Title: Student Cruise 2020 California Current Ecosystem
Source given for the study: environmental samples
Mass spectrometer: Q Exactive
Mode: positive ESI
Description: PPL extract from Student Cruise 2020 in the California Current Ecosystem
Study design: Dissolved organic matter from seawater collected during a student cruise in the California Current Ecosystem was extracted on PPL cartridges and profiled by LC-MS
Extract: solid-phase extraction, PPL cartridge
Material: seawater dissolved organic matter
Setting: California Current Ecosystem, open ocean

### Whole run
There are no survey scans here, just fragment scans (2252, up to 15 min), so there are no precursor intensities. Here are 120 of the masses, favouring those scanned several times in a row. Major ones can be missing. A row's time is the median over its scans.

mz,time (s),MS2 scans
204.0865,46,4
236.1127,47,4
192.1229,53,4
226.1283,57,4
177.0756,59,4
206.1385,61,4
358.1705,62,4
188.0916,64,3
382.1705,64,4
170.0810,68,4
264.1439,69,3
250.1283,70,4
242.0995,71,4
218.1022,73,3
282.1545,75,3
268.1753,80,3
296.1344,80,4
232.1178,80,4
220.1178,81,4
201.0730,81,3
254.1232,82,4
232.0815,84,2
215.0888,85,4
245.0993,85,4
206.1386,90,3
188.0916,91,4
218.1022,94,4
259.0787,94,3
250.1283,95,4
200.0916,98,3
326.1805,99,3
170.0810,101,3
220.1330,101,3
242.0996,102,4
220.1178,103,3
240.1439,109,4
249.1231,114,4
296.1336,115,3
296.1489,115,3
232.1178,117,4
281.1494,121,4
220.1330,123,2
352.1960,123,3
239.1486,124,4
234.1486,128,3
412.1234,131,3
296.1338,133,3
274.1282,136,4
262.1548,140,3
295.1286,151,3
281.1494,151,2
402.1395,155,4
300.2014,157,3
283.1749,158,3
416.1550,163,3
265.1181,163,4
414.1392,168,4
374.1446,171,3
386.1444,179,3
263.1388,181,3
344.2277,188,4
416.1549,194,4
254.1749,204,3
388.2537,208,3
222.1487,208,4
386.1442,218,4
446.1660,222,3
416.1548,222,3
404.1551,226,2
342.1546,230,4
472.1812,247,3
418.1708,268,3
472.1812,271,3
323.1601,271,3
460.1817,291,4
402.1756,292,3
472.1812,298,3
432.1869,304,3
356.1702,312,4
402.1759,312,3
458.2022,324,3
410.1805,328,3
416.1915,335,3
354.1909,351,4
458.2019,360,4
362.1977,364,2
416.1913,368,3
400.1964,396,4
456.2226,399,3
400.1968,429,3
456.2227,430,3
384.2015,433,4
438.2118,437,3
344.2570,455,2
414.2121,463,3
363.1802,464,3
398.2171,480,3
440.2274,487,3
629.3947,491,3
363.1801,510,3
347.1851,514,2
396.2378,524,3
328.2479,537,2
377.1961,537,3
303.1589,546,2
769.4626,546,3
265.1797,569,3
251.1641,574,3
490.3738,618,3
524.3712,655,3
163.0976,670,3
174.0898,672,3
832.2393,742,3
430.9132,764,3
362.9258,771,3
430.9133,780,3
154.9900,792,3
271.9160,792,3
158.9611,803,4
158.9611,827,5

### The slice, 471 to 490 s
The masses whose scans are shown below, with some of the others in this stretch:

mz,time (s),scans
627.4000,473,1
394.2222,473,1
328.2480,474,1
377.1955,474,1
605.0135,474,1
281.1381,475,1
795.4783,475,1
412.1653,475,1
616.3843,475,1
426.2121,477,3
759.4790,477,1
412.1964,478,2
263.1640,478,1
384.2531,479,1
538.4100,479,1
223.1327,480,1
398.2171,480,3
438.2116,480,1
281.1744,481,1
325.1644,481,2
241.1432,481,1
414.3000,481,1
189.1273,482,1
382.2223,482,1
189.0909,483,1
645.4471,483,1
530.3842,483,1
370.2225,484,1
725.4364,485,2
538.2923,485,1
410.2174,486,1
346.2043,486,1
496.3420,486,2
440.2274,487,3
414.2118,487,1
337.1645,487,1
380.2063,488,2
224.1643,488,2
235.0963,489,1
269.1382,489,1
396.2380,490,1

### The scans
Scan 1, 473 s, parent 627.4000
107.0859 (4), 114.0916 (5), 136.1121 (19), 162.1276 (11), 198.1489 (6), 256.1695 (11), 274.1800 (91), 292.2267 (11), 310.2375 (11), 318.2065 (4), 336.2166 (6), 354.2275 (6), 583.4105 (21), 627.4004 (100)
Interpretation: C36H55N2O7+; most likely C36H54N2O7 as [M+H]+. No structure assigned.
Peak formulas, by exact mass:
m/z 107.0859 C8H11+
m/z 114.0916 C6H12NO+
m/z 136.1121 C9H14N+
m/z 162.1276 C11H16N+
m/z 198.1489 C11H20NO2+
m/z 256.1695 C17H22NO+
m/z 274.1800 C17H24NO2+
m/z 310.2375 C18H32NO3+
m/z 318.2065 C19H28NO3+
m/z 354.2275 C19H32NO5+
m/z 583.4105 C35H55N2O5+
m/z 627.4004 C36H55N2O7+ precursor

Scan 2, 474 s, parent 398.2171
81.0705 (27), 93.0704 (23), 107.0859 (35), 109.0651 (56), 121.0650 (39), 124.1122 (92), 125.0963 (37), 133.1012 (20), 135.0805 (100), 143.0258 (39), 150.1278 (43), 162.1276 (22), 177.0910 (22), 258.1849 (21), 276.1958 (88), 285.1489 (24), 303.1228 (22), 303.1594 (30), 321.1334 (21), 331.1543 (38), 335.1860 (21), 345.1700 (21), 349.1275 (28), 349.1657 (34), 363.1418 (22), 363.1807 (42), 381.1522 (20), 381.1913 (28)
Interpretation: The ion is C20H32NO7+.
Peak formulas, by exact mass:
m/z 81.0705 C6H9+
m/z 93.0704 C7H9+
m/z 107.0859 C8H11+
m/z 109.0651 C7H9O+
m/z 121.0650 C8H9O+
m/z 125.0963 C8H13O+
m/z 133.1012 C10H13+
m/z 135.0805 C9H11O+
m/z 150.1278 C10H16N+
m/z 162.1276 C11H16N+
m/z 177.0910 C11H13O2+
m/z 276.1958 C17H26NO2+
m/z 285.1489 C18H21O3+
m/z 303.1228 C17H19O5+
m/z 303.1594 C18H23O4+
m/z 321.1334 C17H21O6+
m/z 331.1543 C19H23O5+
m/z 335.1860 C19H27O5+
m/z 345.1700 C20H25O5+
m/z 349.1657 C19H25O6+
m/z 363.1807 C20H27O6+
m/z 381.1913 C20H29O7+

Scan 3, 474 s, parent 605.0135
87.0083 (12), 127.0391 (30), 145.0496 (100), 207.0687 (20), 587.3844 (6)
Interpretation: Small ions: 127.0391 C6H7O3+, 87.0083 C3H3O3+.

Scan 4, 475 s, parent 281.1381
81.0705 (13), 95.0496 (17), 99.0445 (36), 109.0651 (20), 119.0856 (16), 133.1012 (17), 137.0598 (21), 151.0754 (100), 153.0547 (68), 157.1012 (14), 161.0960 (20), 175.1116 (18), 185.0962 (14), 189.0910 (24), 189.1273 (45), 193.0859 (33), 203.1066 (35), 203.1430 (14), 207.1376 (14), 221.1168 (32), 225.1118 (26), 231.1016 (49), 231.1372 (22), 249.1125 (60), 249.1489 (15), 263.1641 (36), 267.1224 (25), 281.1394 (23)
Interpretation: C15H21O5+; most likely C15H20O5 as [M+H]+. No structure assigned.
Peak formulas, by exact mass:
m/z 81.0705 C6H9+
m/z 95.0496 C6H7O+
m/z 99.0445 C5H7O2+
m/z 109.0651 C7H9O+
m/z 119.0856 C9H11+
m/z 133.1012 C10H13+
m/z 137.0598 C8H9O2+
m/z 151.0754 C9H11O2+
m/z 153.0547 C8H9O3+
m/z 157.1012 C12H13+
m/z 161.0960 C11H13O+
m/z 175.1116 C12H15O+
m/z 185.0962 C13H13O+
m/z 189.0910 C12H13O2+
m/z 189.1273 C13H17O+
m/z 193.0859 C11H13O3+
m/z 203.1066 C13H15O2+
m/z 203.1430 C14H19O+
m/z 207.1376 C13H19O2+
m/z 225.1118 C12H17O4+
m/z 231.1016 C14H15O3+
m/z 249.1125 C14H17O4+
m/z 281.1394 C15H21O5+ precursor

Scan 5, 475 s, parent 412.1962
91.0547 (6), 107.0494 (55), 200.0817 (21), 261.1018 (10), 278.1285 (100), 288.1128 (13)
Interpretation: The ion is C20H30NO8+. This scan alone may not settle the call.

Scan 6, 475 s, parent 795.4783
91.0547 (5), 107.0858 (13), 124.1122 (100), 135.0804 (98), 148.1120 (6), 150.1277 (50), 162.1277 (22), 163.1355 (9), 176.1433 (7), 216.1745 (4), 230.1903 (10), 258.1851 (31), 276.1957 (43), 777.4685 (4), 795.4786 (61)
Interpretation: Small ions: 150.1277 C10H16N+, 148.1120 C10H14N+, 135.0804 C9H11O+, 124.1122 C8H14N+, 107.0858 C8H11+, 91.0547 C7H7+.

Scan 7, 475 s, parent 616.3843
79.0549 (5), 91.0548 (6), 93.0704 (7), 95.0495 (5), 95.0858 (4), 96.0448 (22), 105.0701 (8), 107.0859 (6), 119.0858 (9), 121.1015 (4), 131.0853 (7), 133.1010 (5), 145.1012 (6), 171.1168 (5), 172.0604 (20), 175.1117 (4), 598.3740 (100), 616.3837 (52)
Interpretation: The ion is C35H54NO8+.
Peak formulas, by exact mass:
m/z 79.0549 C6H7+
m/z 91.0548 C7H7+
m/z 93.0704 C7H9+
m/z 95.0495 C6H7O+
m/z 95.0858 C7H11+
m/z 96.0448 C5H6NO+
m/z 105.0701 C8H9+
m/z 107.0859 C8H11+
m/z 119.0858 C9H11+
m/z 121.1015 C9H13+
m/z 131.0853 C10H11+
m/z 133.1010 C10H13+
m/z 145.1012 C11H13+
m/z 171.1168 C13H15+
m/z 172.0604 C7H10NO4+
m/z 175.1117 C12H15O+
m/z 598.3740 C35H52NO7+
m/z 616.3837 C35H54NO8+ precursor

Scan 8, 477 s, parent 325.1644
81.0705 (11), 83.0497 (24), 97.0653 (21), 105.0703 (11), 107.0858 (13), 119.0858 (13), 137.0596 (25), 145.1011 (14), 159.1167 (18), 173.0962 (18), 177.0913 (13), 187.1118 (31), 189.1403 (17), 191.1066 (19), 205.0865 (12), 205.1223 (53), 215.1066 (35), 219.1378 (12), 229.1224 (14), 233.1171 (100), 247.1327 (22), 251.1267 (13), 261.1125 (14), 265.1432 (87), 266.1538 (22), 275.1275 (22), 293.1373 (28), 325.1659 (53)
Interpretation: C17H25O6+; most likely C17H24O6 as [M+H]+. No structure assigned.
Peak formulas, by exact mass:
m/z 81.0705 C6H9+
m/z 83.0497 C5H7O+
m/z 97.0653 C6H9O+
m/z 105.0703 C8H9+
m/z 107.0858 C8H11+
m/z 119.0858 C9H11+
m/z 137.0596 C8H9O2+
m/z 145.1011 C11H13+
m/z 159.1167 C12H15+
m/z 173.0962 C12H13O+
m/z 177.0913 C11H13O2+
m/z 187.1118 C13H15O+
m/z 191.1066 C12H15O2+
m/z 205.0865 C12H13O3+
m/z 205.1223 C13H17O2+
m/z 215.1066 C14H15O2+
m/z 219.1378 C14H19O2+
m/z 229.1224 C15H17O2+
m/z 233.1171 C14H17O3+
m/z 247.1327 C15H19O3+
m/z 261.1125 C15H17O4+
m/z 265.1432 C15H21O4+
m/z 325.1659 C17H25O6+ precursor

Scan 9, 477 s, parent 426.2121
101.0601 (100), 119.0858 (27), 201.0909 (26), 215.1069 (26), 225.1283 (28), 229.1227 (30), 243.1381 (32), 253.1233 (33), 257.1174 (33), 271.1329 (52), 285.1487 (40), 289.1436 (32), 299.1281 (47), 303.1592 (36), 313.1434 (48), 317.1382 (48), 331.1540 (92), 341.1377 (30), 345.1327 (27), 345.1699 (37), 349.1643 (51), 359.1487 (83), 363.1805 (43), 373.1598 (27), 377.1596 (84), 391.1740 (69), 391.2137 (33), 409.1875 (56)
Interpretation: C21H32NO8+; most likely C21H28O8 as [M+NH4]+. No structure assigned.
Peak formulas, by exact mass:
m/z 101.0601 C5H9O2+
m/z 119.0858 C9H11+
m/z 201.0909 C13H13O2+
m/z 215.1069 C14H15O2+
m/z 225.1283 C16H17O+
m/z 229.1227 C15H17O2+
m/z 243.1381 C16H19O2+
m/z 285.1487 C18H21O3+
m/z 289.1436 C17H21O4+
m/z 299.1281 C18H19O4+
m/z 303.1592 C18H23O4+
m/z 313.1434 C19H21O4+
m/z 317.1382 C18H21O5+
m/z 331.1540 C19H23O5+
m/z 345.1699 C20H25O5+
m/z 363.1805 C20H27O6+
m/z 377.1596 C20H25O7+
m/z 409.1875 C21H29O8+

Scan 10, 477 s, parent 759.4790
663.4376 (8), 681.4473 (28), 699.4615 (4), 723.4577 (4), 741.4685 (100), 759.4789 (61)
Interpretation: Formula candidates: C42H67N2O10+ 0.67. If right, neutral C42H66N2O10, [M+H]+. If C42H67N2O10+: fragment formulas: 741.4685 C42H65N2O9+, 723.4577 C42H63N2O8+, 699.4615 C40H63N2O8+, 663.4376 C40H59N2O6+.

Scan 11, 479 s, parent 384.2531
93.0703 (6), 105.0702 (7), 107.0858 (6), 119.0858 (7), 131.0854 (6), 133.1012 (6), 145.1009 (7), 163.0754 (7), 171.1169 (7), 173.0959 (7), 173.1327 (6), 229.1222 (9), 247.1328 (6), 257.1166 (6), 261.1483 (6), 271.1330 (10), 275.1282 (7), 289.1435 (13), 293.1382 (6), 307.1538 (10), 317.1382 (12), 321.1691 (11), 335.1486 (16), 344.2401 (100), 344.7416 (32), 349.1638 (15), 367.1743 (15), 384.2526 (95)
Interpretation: Small ions: 173.1327 C13H17+, 171.1169 C13H15+, 133.1012 C10H13+, 131.0854 C10H11+, 119.0858 C9H11+, 107.0858 C8H11+, 105.0702 C8H9+, 93.0703 C7H9+.

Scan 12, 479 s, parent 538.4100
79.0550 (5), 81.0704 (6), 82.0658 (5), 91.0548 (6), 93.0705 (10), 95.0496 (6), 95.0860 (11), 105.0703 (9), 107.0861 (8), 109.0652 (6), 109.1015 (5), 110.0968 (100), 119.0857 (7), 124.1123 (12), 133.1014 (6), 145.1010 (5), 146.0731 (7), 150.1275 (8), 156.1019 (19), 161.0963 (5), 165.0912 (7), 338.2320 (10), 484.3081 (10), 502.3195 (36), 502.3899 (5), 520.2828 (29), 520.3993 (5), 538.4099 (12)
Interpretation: Best ion formula, uncertain: C31H56NO6+.
Peak formulas, by exact mass:
m/z 79.0550 C6H7+
m/z 81.0704 C6H9+
m/z 82.0658 C5H8N+
m/z 91.0548 C7H7+
m/z 93.0705 C7H9+
m/z 95.0496 C6H7O+
m/z 95.0860 C7H11+
m/z 105.0703 C8H9+
m/z 107.0861 C8H11+
m/z 109.0652 C7H9O+
m/z 109.1015 C8H13+
m/z 110.0968 C7H12N+
m/z 119.0857 C9H11+
m/z 124.1123 C8H14N+
m/z 133.1014 C10H13+
m/z 145.1010 C11H13+
m/z 150.1275 C10H16N+
m/z 156.1019 C8H14NO2+
m/z 161.0963 C11H13O+
m/z 165.0912 C10H13O2+
m/z 502.3899 C31H52NO4+
m/z 538.4099 C31H56NO6+ precursor

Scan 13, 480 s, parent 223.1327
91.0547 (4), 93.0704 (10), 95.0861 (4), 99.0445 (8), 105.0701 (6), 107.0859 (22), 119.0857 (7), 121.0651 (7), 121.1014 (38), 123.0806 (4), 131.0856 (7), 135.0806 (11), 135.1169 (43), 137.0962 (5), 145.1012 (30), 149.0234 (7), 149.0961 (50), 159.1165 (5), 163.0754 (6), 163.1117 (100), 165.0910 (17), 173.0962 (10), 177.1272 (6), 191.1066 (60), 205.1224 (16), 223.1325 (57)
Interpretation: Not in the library, but it fragments like Methyl jasmonate (CCC=CCC1C(=O)CCC1CC(=O)OC) offset by -2.0157 = -H2. Ion C13H19O3+, neutral C13H18O3. Treat the relationship as a lead only.
Peak formulas, by exact mass:
m/z 91.0547 C7H7+
m/z 93.0704 C7H9+
m/z 95.0861 C7H11+
m/z 105.0701 C8H9+
m/z 107.0859 C8H11+
m/z 119.0857 C9H11+
m/z 121.0651 C8H9O+
m/z 121.1014 C9H13+
m/z 123.0806 C8H11O+
m/z 131.0856 C10H11+
m/z 145.1012 C11H13+
m/z 149.0961 C10H13O+
m/z 159.1165 C12H15+
m/z 163.0754 C10H11O2+
m/z 163.1117 C11H15O+
m/z 165.0910 C10H13O2+
m/z 173.0962 C12H13O+
m/z 191.1066 C12H15O2+
m/z 205.1224 C13H17O2+
m/z 223.1325 C13H19O3+ precursor

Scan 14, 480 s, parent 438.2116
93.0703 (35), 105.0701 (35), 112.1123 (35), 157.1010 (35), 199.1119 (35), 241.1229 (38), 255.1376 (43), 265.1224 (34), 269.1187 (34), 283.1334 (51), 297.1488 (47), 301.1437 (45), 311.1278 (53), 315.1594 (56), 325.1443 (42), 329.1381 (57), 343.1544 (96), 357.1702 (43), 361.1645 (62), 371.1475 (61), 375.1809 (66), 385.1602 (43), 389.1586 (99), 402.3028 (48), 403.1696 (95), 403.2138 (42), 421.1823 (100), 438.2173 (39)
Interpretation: The ion is C22H32NO8+. Class: Prenol lipids.
Peak formulas, by exact mass:
m/z 93.0703 C7H9+
m/z 105.0701 C8H9+
m/z 157.1010 C12H13+
m/z 199.1119 C14H15O+
m/z 241.1229 C16H17O2+
m/z 297.1488 C19H21O3+
m/z 301.1437 C18H21O4+
m/z 311.1278 C19H19O4+
m/z 315.1594 C19H23O4+
m/z 325.1443 C20H21O4+
m/z 343.1544 C20H23O5+
m/z 357.1702 C21H25O5+
m/z 361.1645 C20H25O6+
m/z 375.1809 C21H27O6+
m/z 438.2173 C22H32NO8+ precursor

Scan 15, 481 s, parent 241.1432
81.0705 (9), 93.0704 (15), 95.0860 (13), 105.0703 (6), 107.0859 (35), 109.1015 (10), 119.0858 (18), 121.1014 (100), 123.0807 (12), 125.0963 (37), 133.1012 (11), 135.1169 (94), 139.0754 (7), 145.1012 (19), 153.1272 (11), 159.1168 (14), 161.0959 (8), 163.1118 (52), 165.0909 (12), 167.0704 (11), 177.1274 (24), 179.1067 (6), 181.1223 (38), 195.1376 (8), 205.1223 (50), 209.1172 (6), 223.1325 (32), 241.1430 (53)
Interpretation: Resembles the [M+H]+ spectrum of 12-hydroxyjasmonic acid (O=C(O)CC1CCC(=O)C1CC=CCCO, m/z 227.1278); the precursor differs by +CH2. That gives C13H20O4 ([M+H]+). The scaffold is a hypothesis.
Peak formulas, by exact mass:
m/z 81.0705 C6H9+
m/z 93.0704 C7H9+
m/z 95.0860 C7H11+
m/z 105.0703 C8H9+
m/z 107.0859 C8H11+
m/z 119.0858 C9H11+
m/z 121.1014 C9H13+
m/z 123.0807 C8H11O+
m/z 133.1012 C10H13+
m/z 135.1169 C10H15+
m/z 139.0754 C8H11O2+
m/z 145.1012 C11H13+
m/z 159.1168 C12H15+
m/z 161.0959 C11H13O+
m/z 163.1118 C11H15O+
m/z 165.0909 C10H13O2+
m/z 167.0704 C9H11O3+
m/z 177.1274 C12H17O+
m/z 179.1067 C11H15O2+
m/z 181.1223 C11H17O2+
m/z 205.1223 C13H17O2+
m/z 209.1172 C12H17O3+
m/z 223.1325 C13H19O3+
m/z 241.1430 C13H21O4+ precursor

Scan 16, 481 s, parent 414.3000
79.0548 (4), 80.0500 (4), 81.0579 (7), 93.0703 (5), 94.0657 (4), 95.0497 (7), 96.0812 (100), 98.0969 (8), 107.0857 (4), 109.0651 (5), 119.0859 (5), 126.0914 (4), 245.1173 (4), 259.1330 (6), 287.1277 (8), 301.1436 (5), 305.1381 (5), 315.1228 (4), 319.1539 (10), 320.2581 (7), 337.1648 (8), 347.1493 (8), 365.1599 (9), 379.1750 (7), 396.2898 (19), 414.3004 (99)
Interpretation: The ion is C26H40NO3+.
Peak formulas, by exact mass:
m/z 79.0548 C6H7+
m/z 80.0500 C5H6N+
m/z 93.0703 C7H9+
m/z 94.0657 C6H8N+
m/z 95.0497 C6H7O+
m/z 96.0812 C6H10N+
m/z 98.0969 C6H12N+
m/z 107.0857 C8H11+
m/z 109.0651 C7H9O+
m/z 119.0859 C9H11+
m/z 126.0914 C7H12NO+
m/z 245.1173 C15H17O3+
m/z 259.1330 C16H19O3+
m/z 396.2898 C26H38NO2+
m/z 414.3004 C26H40NO3+ precursor

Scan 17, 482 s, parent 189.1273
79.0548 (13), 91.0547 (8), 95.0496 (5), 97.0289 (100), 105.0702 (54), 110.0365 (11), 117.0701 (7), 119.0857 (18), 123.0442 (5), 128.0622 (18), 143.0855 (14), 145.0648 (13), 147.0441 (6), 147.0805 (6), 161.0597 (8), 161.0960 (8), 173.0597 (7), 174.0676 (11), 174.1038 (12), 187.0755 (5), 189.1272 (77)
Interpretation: The ion is C13H17O+.
Peak formulas, by exact mass:
m/z 79.0548 C6H7+
m/z 91.0547 C7H7+
m/z 95.0496 C6H7O+
m/z 105.0702 C8H9+
m/z 117.0701 C9H9+
m/z 119.0857 C9H11+
m/z 128.0622 C10H8+•
m/z 143.0855 C11H11+
m/z 145.0648 C10H9O+
m/z 147.0805 C10H11O+
m/z 161.0960 C11H13O+
m/z 174.1038 C12H14O+•
m/z 189.1272 C13H17O+ precursor

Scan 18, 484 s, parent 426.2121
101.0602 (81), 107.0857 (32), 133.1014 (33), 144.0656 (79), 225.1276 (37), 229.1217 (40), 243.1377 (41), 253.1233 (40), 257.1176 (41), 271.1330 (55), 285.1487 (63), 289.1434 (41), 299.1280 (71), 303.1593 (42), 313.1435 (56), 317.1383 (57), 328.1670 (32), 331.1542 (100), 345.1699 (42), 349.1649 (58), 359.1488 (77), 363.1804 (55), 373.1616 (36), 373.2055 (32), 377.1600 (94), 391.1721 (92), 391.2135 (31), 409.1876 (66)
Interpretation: The ion is C21H32NO8+.
Peak formulas, by exact mass:
m/z 101.0602 C5H9O2+
m/z 107.0857 C8H11+
m/z 133.1014 C10H13+
m/z 225.1276 C16H17O+
m/z 243.1377 C16H19O2+
m/z 285.1487 C18H21O3+
m/z 289.1434 C17H21O4+
m/z 299.1280 C18H19O4+
m/z 303.1593 C18H23O4+
m/z 313.1435 C19H21O4+
m/z 317.1383 C18H21O5+
m/z 328.1670 C20H24O4+•
m/z 331.1542 C19H23O5+
m/z 345.1699 C20H25O5+
m/z 349.1649 C19H25O6+
m/z 359.1488 C20H23O6+
m/z 363.1804 C20H27O6+
m/z 377.1600 C20H25O7+
m/z 409.1876 C21H29O8+

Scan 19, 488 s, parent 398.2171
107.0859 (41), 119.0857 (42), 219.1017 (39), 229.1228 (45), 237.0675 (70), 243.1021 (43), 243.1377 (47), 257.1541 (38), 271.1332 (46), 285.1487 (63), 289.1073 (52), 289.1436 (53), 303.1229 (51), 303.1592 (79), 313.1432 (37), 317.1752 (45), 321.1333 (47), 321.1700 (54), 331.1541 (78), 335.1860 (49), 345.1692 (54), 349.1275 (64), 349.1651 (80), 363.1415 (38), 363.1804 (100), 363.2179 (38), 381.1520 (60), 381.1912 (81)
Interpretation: The ion is C20H32NO7+.
Peak formulas, by exact mass:
m/z 107.0859 C8H11+
m/z 119.0857 C9H11+
m/z 219.1017 C13H15O3+
m/z 257.1541 C17H21O2+
m/z 271.1332 C17H19O3+
m/z 285.1487 C18H21O3+
m/z 289.1436 C17H21O4+
m/z 303.1229 C17H19O5+
m/z 303.1592 C18H23O4+
m/z 317.1752 C19H25O4+
m/z 321.1333 C17H21O6+
m/z 321.1700 C18H25O5+
m/z 331.1541 C19H23O5+
m/z 335.1860 C19H27O5+
m/z 349.1651 C19H25O6+
m/z 363.1804 C20H27O6+
m/z 381.1912 C20H29O7+

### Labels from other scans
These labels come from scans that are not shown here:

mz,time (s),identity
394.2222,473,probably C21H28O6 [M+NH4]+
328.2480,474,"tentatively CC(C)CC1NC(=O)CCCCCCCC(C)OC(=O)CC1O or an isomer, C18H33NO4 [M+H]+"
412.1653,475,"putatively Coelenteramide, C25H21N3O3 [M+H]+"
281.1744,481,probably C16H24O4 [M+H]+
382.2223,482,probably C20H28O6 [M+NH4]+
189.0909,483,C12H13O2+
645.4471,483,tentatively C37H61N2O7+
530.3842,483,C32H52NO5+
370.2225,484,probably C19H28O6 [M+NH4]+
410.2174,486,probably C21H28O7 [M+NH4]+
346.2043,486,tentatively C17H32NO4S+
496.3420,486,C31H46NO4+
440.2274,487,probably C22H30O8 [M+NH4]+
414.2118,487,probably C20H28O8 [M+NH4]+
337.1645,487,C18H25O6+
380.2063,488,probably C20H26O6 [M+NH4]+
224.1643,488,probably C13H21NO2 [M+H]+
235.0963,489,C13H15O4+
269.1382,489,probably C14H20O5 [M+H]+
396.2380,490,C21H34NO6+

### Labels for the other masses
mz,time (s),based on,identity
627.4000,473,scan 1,probably C36H54N2O7 [M+H]+
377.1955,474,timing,probably [M+H]+ of the molecule that gives 394.2222 (C21H28O6)
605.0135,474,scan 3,no label
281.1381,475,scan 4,probably C15H20O5 [M+H]+
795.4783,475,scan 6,no label
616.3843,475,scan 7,C35H54NO8+
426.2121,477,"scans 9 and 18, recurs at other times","probably C21H28O8 [M+NH4]+ (perhaps background, or a peak's tail)"
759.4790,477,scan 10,no label
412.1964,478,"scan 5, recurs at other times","probably C20H30NO8+ (perhaps background, or a peak's tail)"
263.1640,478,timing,probably [M+H-H2O]+ of the molecule that gives 281.1744 (C16H24O4)
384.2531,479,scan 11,no label
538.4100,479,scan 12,tentatively C31H56NO6+
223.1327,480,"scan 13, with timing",probably [M+H-H2O]+ of the molecule that gives 241.1432 (C13H20O4)
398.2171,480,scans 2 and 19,C20H32NO7+
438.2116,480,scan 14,C22H32NO8+
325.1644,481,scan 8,probably C17H24O6 [M+H]+
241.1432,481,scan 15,probably C13H20O4 [M+H]+
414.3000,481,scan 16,C26H40NO3+
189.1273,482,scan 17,C13H17O+
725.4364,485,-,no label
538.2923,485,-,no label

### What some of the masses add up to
- At 473 s, 2 masses probably come from one molecule, C21H28O6: 394.2222 [M+NH4]+ and 377.1955 [M+H]+.
- At 481 s, 2 masses probably come from one molecule, C16H24O4: 281.1744 [M+H]+ and 263.1640 [M+H-H2O]+.
- At 481 s, 2 masses probably come from one molecule, C13H20O4: 241.1432 [M+H]+ and 223.1327 [M+H-H2O]+.